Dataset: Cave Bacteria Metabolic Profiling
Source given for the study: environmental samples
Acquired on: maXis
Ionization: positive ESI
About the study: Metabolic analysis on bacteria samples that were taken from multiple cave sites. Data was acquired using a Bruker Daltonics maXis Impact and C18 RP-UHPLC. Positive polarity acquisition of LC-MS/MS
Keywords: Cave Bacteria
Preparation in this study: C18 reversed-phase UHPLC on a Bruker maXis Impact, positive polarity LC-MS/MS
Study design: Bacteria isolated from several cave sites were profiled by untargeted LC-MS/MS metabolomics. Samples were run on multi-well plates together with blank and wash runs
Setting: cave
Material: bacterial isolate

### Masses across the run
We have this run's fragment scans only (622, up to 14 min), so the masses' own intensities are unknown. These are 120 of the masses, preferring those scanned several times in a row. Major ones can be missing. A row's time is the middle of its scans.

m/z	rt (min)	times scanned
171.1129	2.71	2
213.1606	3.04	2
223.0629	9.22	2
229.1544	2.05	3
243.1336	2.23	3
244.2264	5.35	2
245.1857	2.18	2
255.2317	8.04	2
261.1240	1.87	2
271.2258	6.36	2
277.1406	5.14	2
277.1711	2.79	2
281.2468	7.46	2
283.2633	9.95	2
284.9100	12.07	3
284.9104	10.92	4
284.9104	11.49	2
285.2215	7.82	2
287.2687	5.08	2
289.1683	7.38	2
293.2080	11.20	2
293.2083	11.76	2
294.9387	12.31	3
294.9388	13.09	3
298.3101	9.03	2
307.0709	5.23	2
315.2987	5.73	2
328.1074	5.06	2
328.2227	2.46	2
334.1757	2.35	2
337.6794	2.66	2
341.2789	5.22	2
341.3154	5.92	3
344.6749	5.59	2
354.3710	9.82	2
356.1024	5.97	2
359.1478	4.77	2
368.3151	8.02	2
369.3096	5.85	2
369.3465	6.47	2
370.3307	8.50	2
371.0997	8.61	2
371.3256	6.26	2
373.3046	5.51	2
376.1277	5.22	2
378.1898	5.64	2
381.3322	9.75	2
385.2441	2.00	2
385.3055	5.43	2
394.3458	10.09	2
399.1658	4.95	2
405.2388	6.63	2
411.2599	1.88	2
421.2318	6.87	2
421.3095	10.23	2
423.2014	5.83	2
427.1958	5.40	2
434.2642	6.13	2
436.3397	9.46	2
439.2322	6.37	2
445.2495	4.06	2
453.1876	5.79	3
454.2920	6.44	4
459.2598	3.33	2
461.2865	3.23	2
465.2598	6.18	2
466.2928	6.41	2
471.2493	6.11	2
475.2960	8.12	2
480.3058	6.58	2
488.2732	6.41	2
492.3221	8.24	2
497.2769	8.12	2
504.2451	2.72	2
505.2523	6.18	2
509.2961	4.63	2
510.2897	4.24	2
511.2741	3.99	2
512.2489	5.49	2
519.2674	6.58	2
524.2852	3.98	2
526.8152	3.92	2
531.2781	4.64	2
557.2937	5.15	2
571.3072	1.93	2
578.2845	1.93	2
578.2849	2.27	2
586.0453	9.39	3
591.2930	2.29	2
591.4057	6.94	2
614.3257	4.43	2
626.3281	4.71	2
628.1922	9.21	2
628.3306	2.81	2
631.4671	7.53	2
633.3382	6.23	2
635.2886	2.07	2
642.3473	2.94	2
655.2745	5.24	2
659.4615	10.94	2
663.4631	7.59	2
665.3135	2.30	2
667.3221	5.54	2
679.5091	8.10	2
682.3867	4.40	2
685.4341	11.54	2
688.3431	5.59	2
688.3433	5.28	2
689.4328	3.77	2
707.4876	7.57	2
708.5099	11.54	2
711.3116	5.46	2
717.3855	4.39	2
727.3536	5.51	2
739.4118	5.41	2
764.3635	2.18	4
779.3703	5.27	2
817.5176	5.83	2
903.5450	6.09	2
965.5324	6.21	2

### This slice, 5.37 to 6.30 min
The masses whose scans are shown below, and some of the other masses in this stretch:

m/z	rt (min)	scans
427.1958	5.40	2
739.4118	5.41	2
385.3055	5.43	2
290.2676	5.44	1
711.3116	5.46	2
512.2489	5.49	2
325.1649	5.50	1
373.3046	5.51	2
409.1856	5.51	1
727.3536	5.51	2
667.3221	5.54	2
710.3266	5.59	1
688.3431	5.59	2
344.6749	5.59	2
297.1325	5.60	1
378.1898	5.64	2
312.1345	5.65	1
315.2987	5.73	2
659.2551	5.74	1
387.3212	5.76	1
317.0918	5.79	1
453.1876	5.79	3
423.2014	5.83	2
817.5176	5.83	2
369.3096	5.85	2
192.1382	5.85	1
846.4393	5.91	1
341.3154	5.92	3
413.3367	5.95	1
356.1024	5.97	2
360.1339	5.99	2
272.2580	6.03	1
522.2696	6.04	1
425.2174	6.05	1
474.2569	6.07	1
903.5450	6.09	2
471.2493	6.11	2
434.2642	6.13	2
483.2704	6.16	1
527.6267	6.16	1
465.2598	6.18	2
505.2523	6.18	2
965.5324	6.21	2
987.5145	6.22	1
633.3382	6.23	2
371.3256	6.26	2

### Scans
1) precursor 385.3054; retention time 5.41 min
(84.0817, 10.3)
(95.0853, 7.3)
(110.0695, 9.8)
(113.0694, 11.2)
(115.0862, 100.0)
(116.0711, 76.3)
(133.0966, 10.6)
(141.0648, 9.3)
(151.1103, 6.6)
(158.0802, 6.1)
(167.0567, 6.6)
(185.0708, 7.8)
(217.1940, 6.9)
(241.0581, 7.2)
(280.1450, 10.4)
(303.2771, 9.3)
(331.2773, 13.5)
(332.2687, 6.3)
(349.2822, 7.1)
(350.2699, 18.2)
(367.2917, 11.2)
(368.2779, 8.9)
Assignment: C21H41N2O4+; most likely C21H40N2O4 as [M+H]+. No structure assigned. Estimated probability 0.93.
Fragment ions: 84.0817: C5H10N+; 95.0853: C7H11+; 113.0694: C5H9N2O+; 115.0862: C5H11N2O+; 116.0711: C5H10NO2+; 133.0966: C5H13N2O2+; 141.0648: C6H9N2O2+; 151.1103: C10H15O+; 158.0802: C7H12NO3+; 331.2773: C21H35N2O+ (3 H2O lost); 349.2822: C21H37N2O2+ (2 H2O lost); 350.2699: C21H36NO3+ (H2O + NH3 lost); 367.2917: C21H39N2O3+ (H2O lost); 368.2779: C21H38NO4+ (NH3 lost)

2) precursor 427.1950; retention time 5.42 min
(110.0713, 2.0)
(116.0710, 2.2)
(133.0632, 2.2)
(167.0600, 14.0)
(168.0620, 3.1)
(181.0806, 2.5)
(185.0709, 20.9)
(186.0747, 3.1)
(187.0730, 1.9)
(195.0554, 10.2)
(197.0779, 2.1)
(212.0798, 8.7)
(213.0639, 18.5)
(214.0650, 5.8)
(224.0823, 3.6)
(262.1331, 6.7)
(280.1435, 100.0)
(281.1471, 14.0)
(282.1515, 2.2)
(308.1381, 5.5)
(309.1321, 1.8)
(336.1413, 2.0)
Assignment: C22H27N4O5+; most likely C22H26N4O5 as [M+H]+. No structure assigned. Estimated probability 0.94.
Fragment ions: 167.0600: C11H7N2+; 185.0709: C11H9N2O+; 195.0554: C12H7N2O+; 262.1331: C17H16N3+; 280.1435: C17H18N3O+; 308.1381: C18H18N3O2+

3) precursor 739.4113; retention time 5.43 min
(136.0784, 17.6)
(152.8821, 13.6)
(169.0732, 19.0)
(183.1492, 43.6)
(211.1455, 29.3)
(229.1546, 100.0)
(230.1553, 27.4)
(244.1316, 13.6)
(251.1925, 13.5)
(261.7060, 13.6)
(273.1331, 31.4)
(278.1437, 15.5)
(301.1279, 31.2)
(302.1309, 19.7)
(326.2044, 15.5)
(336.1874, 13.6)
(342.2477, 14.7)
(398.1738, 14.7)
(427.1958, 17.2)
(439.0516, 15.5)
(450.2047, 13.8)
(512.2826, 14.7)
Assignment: C37H55N8O8+; most likely C37H54N8O8 as [M+H]+. No structure assigned. This scan alone may not settle the call. Estimated probability 0.78.
Fragment ions: 169.0732: C6H9N4O2+; 183.1492: C10H19N2O+; 211.1455: C11H19N2O2+; 278.1437: C9H20N5O5+; 336.1874: C12H26N5O6+

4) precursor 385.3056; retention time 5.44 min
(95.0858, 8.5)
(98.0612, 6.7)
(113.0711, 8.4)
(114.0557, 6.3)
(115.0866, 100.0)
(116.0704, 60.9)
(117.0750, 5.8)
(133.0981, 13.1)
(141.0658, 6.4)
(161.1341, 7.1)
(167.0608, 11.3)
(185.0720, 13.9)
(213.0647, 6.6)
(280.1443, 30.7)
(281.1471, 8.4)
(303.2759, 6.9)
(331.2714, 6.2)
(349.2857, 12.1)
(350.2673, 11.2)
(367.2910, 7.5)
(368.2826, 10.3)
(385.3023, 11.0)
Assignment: C21H41N2O4+; most likely C21H40N2O4 as [M+H]+. No structure assigned. Estimated probability 0.93.
Fragment ions: 95.0858: C7H11+; 98.0612: C5H8NO+; 113.0711: C5H9N2O+; 114.0557: C5H8NO2+; 115.0866: C5H11N2O+; 116.0704: C5H10NO2+; 133.0981: C5H13N2O2+; 141.0658: C6H9N2O2+; 161.1341: C12H17+; 349.2857: C21H37N2O2+ (2 H2O lost); 350.2673: C21H36NO3+ (H2O + NH3 lost); 368.2826: C21H38NO4+ (NH3 lost); 385.3023: C21H41N2O4+ (precursor)

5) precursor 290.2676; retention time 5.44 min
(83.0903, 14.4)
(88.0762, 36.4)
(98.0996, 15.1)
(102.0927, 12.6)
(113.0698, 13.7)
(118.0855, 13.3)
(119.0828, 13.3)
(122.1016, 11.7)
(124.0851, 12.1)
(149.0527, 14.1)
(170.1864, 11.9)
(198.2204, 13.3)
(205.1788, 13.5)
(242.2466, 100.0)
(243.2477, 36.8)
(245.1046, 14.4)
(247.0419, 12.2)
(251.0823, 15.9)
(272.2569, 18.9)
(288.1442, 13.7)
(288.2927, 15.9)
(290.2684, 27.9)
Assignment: Best ion formula, uncertain: C16H36NO3+. Much of the strong signal is not assigned to this ion.

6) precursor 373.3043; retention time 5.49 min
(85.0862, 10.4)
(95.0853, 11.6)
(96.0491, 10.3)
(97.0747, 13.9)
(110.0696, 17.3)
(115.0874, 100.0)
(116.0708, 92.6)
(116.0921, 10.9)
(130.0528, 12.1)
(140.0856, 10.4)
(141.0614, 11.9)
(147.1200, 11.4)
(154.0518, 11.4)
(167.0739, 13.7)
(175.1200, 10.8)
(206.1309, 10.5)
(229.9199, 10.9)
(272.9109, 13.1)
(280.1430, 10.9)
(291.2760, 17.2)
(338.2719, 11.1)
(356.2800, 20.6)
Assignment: Best ion formula, uncertain: C20H41N2O4+. This scan alone may not settle the call. Estimated probability 0.69.
Fragment ions: 95.0853: C7H11+; 97.0747: C5H9N2+; 115.0874: C5H11N2O+; 116.0708: C5H10NO2+; 154.0518: C7H8NO3+; 338.2719: C20H36NO3+ (H2O + NH3 lost); 356.2800: C20H38NO4+ (NH3 lost)

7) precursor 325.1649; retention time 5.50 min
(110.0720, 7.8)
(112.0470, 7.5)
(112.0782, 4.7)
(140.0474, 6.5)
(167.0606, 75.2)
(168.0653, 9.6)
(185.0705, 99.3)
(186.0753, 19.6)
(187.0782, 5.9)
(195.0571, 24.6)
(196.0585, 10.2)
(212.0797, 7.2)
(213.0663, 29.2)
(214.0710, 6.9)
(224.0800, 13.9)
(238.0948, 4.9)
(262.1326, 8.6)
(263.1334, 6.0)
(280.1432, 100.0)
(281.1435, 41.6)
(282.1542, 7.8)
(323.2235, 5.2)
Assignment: C18H21N4O2+; most likely C18H20N4O2 as [M+H]+. No structure assigned. Estimated probability 0.82.
Fragment ions: 110.0720: C5H8N3+; 140.0474: C5H6N3O2+; 167.0606: C11H7N2+; 185.0705: C11H9N2O+; 195.0571: C12H7N2O+; 212.0797: C12H10N3O+; 213.0663: C12H9N2O2+; 224.0800: C13H10N3O+; 238.0948: C14H12N3O+ (C4H9NO lost); 262.1326: C17H16N3+ (CH5NO2 lost); 280.1432: C17H18N3O+ (CH3NO lost)

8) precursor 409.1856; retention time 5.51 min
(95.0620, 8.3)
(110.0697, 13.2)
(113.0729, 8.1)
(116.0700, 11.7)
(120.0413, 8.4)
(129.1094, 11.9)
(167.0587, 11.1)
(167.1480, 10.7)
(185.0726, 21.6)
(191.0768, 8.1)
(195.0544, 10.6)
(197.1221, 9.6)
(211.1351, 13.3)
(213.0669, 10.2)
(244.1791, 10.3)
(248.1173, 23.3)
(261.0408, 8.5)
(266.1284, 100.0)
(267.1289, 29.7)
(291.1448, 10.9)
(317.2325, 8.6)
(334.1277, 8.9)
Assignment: Tentatively CC(C)C(NC(=O)c1cc2c(cn1)[nH]c1ccccc12)C(=O)N1CCCC1C(=O)O or a related isomer (C22H24N4O4, [M+H]+). This scan alone may not settle the call. Estimated probability 0.56.
Fragment ions: 95.0620: C5H7N2+; 110.0697: C5H8N3+; 113.0729: C5H9N2O+; 116.0700: C5H10NO2+; 167.0587: C11H7N2+; 185.0726: C11H9N2O+; 191.0768: C5H11N4O4+; 195.0544: C12H7N2O+; 213.0669: C12H9N2O2+; 248.1173: C16H14N3+; 266.1284: C16H16N3O+; 291.1448: C14H19N4O3+

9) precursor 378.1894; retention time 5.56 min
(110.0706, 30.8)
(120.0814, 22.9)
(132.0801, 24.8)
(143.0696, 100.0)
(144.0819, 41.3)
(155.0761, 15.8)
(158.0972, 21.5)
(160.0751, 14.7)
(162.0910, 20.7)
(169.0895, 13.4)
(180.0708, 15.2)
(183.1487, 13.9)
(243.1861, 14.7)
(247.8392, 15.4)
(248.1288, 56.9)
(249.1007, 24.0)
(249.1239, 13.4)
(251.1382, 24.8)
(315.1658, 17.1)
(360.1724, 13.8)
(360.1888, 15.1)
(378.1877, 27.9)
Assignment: C20H28NO6+; most likely C20H27NO6 as [M+H]+. No structure assigned. This scan alone may not settle the call. Estimated probability 0.74.
Fragment ions: 120.0814: C8H10N+; 132.0801: C9H10N+; 143.0696: C7H11O3+; 144.0819: C10H10N+; 158.0972: C11H12N+; 160.0751: C10H10NO+; 162.0910: C10H12NO+; 248.1288: C14H18NO3+; 378.1877: C20H28NO6+ (precursor)
Possible structures for C20H27NO6 [M+H]+ (probability): C=C(C)C(=O)OCC(O)CN(CC(O)COC(=O)C(=C)C)c1ccccc1, p=0.27; other, p=0.73

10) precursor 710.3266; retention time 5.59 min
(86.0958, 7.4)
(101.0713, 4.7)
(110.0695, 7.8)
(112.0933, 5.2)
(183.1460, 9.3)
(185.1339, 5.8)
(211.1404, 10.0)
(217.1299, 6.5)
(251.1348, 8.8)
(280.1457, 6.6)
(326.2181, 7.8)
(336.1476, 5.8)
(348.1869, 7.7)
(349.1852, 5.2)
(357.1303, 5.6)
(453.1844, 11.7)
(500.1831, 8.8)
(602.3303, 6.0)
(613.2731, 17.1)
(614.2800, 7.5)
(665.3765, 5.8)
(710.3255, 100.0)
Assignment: Low-mass fragments fit 101.0713 C4H9N2O+, 86.0958 C5H12N+. Possible markers: 86.0958 (leucine or isoleucine immonium). No formula scored well. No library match.

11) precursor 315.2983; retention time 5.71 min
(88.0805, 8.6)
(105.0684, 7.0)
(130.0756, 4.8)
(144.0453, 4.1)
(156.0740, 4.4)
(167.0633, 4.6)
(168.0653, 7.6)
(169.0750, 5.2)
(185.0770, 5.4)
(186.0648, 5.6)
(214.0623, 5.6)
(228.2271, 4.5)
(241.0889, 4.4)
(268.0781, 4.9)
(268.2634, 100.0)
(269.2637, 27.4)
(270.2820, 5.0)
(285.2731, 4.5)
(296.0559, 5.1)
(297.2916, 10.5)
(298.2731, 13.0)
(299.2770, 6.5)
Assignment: Neutral losses: NH3 to 298.2731. Tentative formulas, best first: C18H39N2O2+, score 0.68. If right, neutral C18H38N2O2, [M+H]+. If C18H39N2O2+: assigned ions: 298.2731 C18H36NO2+, 297.2916 C18H37N2O+, 270.2820 C17H36NO+, 268.2634 C17H34NO+, 105.0684 C8H9+. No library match.

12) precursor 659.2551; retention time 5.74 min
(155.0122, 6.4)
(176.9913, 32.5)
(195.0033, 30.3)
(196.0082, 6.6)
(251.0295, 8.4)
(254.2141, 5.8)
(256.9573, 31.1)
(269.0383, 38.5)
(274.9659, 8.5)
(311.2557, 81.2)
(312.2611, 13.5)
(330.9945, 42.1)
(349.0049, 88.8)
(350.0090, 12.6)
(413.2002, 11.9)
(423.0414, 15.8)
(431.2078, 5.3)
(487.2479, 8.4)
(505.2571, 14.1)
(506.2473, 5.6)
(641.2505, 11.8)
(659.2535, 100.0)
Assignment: Neutral losses: H2O to 641.2505. No formula scored well. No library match.

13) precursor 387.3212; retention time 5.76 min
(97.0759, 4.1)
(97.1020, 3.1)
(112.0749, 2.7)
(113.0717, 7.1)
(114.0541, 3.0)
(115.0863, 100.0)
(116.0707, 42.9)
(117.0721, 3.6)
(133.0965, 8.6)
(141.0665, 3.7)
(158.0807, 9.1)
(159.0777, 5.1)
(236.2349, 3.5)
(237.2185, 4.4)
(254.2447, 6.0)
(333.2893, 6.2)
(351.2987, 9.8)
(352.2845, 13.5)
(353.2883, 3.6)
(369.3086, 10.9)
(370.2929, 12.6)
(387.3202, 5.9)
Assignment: Composition C21H43N2O4+; not identified further. Estimated probability 1.00.
Fragment ions: 97.0759: C5H9N2+; 113.0717: C5H9N2O+; 115.0863: C5H11N2O+; 116.0707: C5H10NO2+; 133.0965: C5H13N2O2+; 158.0807: C7H12NO3+; 159.0777: C6H11N2O3+; 333.2893: C21H37N2O+ (3 H2O lost); 351.2987: C21H39N2O2+ (2 H2O lost); 352.2845: C21H38NO3+ (H2O + NH3 lost); 369.3086: C21H41N2O3+ (H2O lost); 370.2929: C21H40NO4+ (NH3 lost); 387.3202: C21H43N2O4+ (precursor)

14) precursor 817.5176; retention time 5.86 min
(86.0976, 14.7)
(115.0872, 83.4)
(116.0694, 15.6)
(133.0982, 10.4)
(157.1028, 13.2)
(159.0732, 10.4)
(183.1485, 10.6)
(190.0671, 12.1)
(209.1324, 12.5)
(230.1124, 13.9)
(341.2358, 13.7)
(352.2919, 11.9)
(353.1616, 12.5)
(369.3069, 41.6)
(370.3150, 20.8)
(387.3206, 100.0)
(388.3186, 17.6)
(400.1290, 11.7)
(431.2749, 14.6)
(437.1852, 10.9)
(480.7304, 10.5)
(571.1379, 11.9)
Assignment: Low-mass fragments fit 116.0694 C5H10NO2+, 115.0872 C5H11N2O+, 86.0976 C5H12N+. No formula scored well. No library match.

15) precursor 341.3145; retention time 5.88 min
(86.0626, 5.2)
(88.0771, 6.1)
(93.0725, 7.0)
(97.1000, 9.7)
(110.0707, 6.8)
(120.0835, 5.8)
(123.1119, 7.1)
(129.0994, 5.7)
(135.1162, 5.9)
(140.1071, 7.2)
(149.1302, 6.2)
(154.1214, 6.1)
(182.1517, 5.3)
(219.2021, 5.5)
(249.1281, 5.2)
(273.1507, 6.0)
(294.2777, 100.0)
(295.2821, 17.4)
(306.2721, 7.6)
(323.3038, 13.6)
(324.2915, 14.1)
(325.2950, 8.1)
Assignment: Best ion formula, uncertain: C20H41N2O2+. Estimated probability 0.67.
Fragment ions: 88.0771: C4H10NO+; 97.1000: C7H13+; 135.1162: C10H15+; 140.1071: C8H14NO+; 149.1302: C6H17N2O2+; 154.1214: C9H16NO+; 294.2777: C19H36NO+ (CH5NO lost); 323.3038: C20H39N2O+ (H2O lost); 324.2915: C20H38NO2+ (NH3 lost)

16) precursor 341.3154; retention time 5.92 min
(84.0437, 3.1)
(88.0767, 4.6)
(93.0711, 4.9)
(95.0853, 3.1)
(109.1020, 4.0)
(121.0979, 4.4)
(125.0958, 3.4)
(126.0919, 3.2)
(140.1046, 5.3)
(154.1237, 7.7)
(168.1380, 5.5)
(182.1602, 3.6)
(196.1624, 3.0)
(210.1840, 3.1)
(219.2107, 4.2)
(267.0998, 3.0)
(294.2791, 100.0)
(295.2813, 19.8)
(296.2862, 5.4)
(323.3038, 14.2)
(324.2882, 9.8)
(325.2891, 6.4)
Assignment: C20H41N2O2+; most likely C20H40N2O2 as [M+H]+. No structure assigned. Estimated probability 0.93.
Fragment ions: 88.0767: C4H10NO+; 93.0711: C7H9+; 121.0979: C4H13N2O2+; 154.1237: C9H16NO+; 168.1380: C10H18NO+; 294.2791: C19H36NO+ (CH5NO lost); 323.3038: C20H39N2O+ (H2O lost); 324.2882: C20H38NO2+ (NH3 lost)

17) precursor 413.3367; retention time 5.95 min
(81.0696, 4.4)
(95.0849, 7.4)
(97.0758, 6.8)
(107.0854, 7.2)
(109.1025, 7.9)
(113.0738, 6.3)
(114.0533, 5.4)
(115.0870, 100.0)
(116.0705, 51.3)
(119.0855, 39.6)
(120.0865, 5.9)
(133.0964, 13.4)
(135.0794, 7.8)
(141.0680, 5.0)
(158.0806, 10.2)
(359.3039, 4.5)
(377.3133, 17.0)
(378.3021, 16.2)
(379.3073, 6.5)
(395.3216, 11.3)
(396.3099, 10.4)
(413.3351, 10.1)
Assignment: C23H45N2O4+; most likely C23H44N2O4 as [M+H]+. No structure assigned. Estimated probability 0.90. Likely class: Carboxylic acids and derivatives.
Fragment ions: 81.0696: C6H9+; 95.0849: C7H11+; 97.0758: C5H9N2+; 107.0854: C8H11+; 109.1025: C8H13+; 114.0533: C5H8NO2+; 115.0870: C5H11N2O+; 116.0705: C5H10NO2+; 119.0855: C9H11+; 133.0964: C5H13N2O2+; 135.0794: C9H11O+; 158.0806: C7H12NO3+; 359.3039: C23H39N2O+ (3 H2O lost); 377.3133: C23H41N2O2+ (2 H2O lost); 378.3021: C23H40NO3+ (H2O + NH3 lost); 396.3099: C23H42NO4+ (NH3 lost); 413.3351: C23H45N2O4+ (precursor)

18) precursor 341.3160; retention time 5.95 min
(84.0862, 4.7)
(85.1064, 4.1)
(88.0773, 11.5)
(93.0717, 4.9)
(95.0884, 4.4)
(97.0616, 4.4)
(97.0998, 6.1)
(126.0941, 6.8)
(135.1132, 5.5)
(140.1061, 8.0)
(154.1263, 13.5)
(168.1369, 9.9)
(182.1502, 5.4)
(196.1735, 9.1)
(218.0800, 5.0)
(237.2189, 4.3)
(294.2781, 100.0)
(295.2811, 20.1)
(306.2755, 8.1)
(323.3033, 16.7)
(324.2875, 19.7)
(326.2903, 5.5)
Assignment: Composition C20H41N2O2+; not identified further. Estimated probability 0.94.
Fragment ions: 88.0773: C4H10NO+; 93.0717: C7H9+; 97.0998: C7H13+; 135.1132: C5H15N2O2+; 140.1061: C8H14NO+; 168.1369: C10H18NO+; 237.2189: C16H29O+; 294.2781: C19H36NO+ (CH5NO lost); 323.3033: C20H39N2O+ (H2O lost); 324.2875: C20H38NO2+ (NH3 lost)

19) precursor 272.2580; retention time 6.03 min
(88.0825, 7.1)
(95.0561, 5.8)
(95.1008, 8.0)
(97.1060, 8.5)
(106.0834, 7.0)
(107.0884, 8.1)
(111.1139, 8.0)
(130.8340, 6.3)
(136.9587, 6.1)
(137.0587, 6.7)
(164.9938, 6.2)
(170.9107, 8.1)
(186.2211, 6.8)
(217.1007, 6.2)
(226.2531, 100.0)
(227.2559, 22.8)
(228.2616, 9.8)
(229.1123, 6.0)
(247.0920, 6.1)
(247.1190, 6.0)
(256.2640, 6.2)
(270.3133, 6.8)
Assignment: C16H34NO2+; most likely C16H33NO2 as [M+H]+. No structure assigned. Estimated probability 0.73.
Fragment ions: 186.2211: C12H28N+ (C4H6O2 lost); 226.2531: C15H32N+ (CH2O2 lost)

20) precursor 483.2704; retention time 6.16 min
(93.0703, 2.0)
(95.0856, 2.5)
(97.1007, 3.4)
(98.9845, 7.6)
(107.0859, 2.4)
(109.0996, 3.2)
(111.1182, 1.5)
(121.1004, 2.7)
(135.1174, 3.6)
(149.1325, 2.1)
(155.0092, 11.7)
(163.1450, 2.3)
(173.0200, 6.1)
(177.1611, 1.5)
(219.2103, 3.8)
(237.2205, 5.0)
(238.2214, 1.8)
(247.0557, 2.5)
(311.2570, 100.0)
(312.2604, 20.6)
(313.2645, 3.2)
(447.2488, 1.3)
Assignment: Tentatively the lipid LPG 16:1 (C22H43O9P, [M+H]+). Estimated probability 0.51.
Fragment ions: 98.9845: H4O4P+; 155.0092: C3H8O5P+; 173.0200: C3H10O6P+; 237.2205: C16H29O+; 311.2570: C19H35O3+

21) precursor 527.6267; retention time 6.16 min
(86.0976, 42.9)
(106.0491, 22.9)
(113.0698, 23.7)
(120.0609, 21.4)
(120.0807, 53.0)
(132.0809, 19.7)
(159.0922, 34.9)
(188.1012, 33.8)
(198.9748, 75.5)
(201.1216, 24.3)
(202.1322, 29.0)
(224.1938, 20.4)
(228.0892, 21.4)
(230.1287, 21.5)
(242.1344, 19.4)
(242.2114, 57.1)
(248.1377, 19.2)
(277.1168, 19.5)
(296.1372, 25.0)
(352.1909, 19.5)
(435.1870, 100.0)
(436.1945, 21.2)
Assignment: Low-mass fragments fit 106.0491 C3H8NO3+, 86.0976 C5H12N+. Possible markers: 86.0976 (leucine or isoleucine immonium). No formula scored well. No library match.

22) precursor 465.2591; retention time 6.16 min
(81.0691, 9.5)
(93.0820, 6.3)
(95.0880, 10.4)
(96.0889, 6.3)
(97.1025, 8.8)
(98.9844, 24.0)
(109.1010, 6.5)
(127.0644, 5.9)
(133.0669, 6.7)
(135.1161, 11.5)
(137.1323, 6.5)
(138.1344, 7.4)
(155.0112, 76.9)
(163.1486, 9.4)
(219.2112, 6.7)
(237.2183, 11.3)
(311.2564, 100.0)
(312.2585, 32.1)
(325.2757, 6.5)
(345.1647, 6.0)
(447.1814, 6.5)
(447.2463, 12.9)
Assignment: Comes out with scan 20, and the two masses fit one molecule, C22H43O9P, as [M+H]+ there and [M+H-H2O]+ here. So this ion is probably C22H42O8P+.
Fragment ions: 81.0691: C6H9+; 97.1025: C7H13+; 98.9844: H4O4P+; 109.1010: C8H13+; 135.1161: C10H15+; 137.1323: C10H17+; 163.1486: C12H19+; 219.2112: C16H27+; 311.2564: C19H35O3+; 325.2757: C20H37O3+; 345.1647: C13H30O8P+; 447.2463: C22H40O7P+ (H2O lost)

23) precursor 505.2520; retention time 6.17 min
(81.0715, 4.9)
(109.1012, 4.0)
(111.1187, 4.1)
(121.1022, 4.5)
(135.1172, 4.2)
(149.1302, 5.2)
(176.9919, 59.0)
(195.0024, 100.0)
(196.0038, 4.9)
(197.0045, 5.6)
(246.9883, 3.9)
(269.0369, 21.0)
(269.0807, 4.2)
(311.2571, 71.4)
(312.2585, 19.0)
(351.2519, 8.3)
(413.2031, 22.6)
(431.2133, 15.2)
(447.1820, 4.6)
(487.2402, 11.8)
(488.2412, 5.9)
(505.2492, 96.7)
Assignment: Appears at about the same time as scan 20, and together they fit one molecule, C22H43O9P, as [M+H]+ there and [M+Na]+ here. Lipid LPG 16:1 (C22H43O9P, [M+Na]+); chains and positions are not fixed. Estimated probability 0.94.
Fragment ions: 81.0715: C6H9+; 109.1012: C8H13+; 111.1187: C8H15+; 121.1022: C9H13+; 135.1172: C10H15+; 176.9919: C3H7NaO5P+; 195.0024: C3H9NaO6P+; 413.2031: C19H35NaO6P+ (C3H8O3 lost); 431.2133: C19H37NaO7P+ (C3H6O2 lost); 487.2402: C22H41NaO8P+ (H2O lost); 505.2492: C22H43NaO9P+ (precursor)

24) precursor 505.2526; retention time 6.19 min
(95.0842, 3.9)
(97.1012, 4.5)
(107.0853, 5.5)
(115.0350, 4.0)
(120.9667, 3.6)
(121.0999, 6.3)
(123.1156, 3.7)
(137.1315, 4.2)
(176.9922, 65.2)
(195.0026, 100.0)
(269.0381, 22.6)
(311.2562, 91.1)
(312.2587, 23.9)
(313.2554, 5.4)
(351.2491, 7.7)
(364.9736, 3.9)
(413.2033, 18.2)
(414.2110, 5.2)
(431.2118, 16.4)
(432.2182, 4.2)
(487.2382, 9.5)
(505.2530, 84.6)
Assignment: Comes out with scan 20, and the two masses fit one molecule, C22H43O9P, as [M+H]+ there and [M+Na]+ here. Lipid LPG 16:1 (C22H43O9P, [M+Na]+); chains and positions are not fixed. Estimated probability 0.95.
Fragment ions: 97.1012: C7H13+; 107.0853: C8H11+; 115.0350: C3H8NaO3+; 176.9922: C3H7NaO5P+; 195.0026: C3H9NaO6P+; 413.2033: C19H35NaO6P+ (C3H8O3 lost); 487.2382: C22H41NaO8P+ (H2O lost); 505.2530: C22H43NaO9P+ (precursor)

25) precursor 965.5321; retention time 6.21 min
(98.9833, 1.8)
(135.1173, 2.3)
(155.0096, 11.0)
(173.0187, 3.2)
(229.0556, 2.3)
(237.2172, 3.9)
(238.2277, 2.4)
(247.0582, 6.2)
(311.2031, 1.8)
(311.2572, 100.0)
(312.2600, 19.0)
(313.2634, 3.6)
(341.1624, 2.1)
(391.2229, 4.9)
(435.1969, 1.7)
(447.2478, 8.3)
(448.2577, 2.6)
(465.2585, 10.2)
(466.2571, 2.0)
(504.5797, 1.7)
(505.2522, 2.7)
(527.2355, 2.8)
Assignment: Comes out with scan 23, and together they fit one molecule, C22H43O9P, as [M+Na]+ there and [2M+H]+ here. That would make the ion C44H87O18P2+.
Fragment ions: 155.0096: C3H8O5P+; 311.2572: C19H35O3+

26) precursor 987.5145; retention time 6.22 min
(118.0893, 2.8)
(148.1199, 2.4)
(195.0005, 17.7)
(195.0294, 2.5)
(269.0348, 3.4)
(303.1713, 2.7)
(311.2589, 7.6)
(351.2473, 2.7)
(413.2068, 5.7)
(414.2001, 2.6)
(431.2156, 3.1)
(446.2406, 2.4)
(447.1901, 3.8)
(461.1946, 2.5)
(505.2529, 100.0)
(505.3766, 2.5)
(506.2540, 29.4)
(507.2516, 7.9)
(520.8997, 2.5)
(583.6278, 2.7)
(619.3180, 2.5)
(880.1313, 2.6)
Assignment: Appears at about the same time as scan 23, and the two masses fit one molecule, C22H43O9P, as [M+Na]+ there and [2M+Na]+ here. Tentatively the lipid LPG 16:1 (C22H43O9P, [2M+Na]+). This ion alone may not settle the call. Estimated probability 0.61.

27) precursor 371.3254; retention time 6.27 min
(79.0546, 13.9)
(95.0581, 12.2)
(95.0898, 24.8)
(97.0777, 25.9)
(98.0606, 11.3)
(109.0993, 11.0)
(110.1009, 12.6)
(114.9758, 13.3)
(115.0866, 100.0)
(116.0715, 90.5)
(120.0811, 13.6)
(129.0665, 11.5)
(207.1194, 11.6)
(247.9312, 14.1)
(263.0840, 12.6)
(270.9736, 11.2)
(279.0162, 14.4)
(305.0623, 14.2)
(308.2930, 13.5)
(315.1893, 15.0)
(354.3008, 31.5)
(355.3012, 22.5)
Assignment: Composition C21H43N2O3+; not identified further. Estimated probability 0.96.
Fragment ions: 79.0546: C6H7+; 97.0777: C5H9N2+; 98.0606: C5H8NO+; 115.0866: C5H11N2O+; 116.0715: C5H10NO2+; 120.0811: C8H10N+; 129.0665: C5H9N2O2+; 308.2930: C20H38NO+ (CH5NO2 lost); 354.3008: C21H40NO3+ (NH3 lost)

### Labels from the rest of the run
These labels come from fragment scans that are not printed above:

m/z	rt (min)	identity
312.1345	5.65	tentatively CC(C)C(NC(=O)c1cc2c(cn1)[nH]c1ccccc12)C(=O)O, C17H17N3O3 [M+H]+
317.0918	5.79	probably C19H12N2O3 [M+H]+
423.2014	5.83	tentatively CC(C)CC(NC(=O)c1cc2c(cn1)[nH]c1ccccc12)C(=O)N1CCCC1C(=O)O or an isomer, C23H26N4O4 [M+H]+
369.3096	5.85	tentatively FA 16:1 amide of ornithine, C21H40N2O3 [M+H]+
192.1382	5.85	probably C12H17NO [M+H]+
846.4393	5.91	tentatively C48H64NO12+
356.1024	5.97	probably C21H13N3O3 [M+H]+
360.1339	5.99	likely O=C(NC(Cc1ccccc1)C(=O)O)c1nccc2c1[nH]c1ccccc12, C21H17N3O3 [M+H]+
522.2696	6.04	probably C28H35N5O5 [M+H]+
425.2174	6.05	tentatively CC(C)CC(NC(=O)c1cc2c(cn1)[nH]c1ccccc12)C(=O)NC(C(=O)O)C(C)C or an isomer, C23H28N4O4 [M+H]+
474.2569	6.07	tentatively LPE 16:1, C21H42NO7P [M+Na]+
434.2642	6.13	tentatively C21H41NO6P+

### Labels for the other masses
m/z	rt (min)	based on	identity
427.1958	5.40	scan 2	probably C22H26N4O5 [M+H]+
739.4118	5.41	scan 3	probably C37H54N8O8 [M+H]+
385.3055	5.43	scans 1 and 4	probably C21H40N2O4 [M+H]+
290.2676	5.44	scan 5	tentatively C16H36NO3+ (the spectrum may be mixed)
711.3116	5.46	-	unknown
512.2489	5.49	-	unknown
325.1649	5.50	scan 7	probably C18H20N4O2 [M+H]+
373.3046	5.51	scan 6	tentatively C20H41N2O4+
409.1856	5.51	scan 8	tentatively CC(C)C(NC(=O)c1cc2c(cn1)[nH]c1ccccc12)C(=O)N1CCCC1C(=O)O or an isomer, C22H24N4O4 [M+H]+
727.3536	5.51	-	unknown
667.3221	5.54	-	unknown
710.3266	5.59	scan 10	unknown
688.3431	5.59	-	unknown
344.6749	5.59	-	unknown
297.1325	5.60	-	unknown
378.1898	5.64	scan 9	probably C20H27NO6 [M+H]+
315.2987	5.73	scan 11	unknown
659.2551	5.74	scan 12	unknown
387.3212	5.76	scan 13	C21H43N2O4+
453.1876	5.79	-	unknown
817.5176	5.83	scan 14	unknown
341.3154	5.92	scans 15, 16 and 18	probably C20H40N2O2 [M+H]+
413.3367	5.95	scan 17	probably C23H44N2O4 [M+H]+
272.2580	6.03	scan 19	probably C16H33NO2 [M+H]+
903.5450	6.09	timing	probably [2M+H]+ of the molecule that gives 474.2569 (tentatively LPE 16:1)
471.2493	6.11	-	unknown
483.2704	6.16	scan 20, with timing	probably [M+H]+ of the molecule that gives 505.2523 (LPG 16:1)
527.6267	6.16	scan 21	unknown
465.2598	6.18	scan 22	C22H42O8P+
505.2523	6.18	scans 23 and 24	LPG 16:1, C22H43O9P [M+Na]+
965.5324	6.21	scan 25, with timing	probably [2M+H]+ of the molecule that gives 505.2523 (LPG 16:1)
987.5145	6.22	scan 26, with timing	probably [2M+Na]+ of the molecule that gives 505.2523 (LPG 16:1)
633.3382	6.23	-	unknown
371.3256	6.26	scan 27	C21H43N2O3+

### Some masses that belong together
- At 6.07 min, 2 masses probably come from one molecule, tentatively LPE 16:1 (C21H42NO7P): 474.2569 [M+Na]+ and 903.5450 [2M+H]+.
- At 6.18 min, 4 masses probably come from one molecule, LPG 16:1 (C22H43O9P): 505.2523 [M+Na]+, 483.2704 [M+H]+, 965.5324 [2M+H]+ and 987.5145 [2M+Na]+.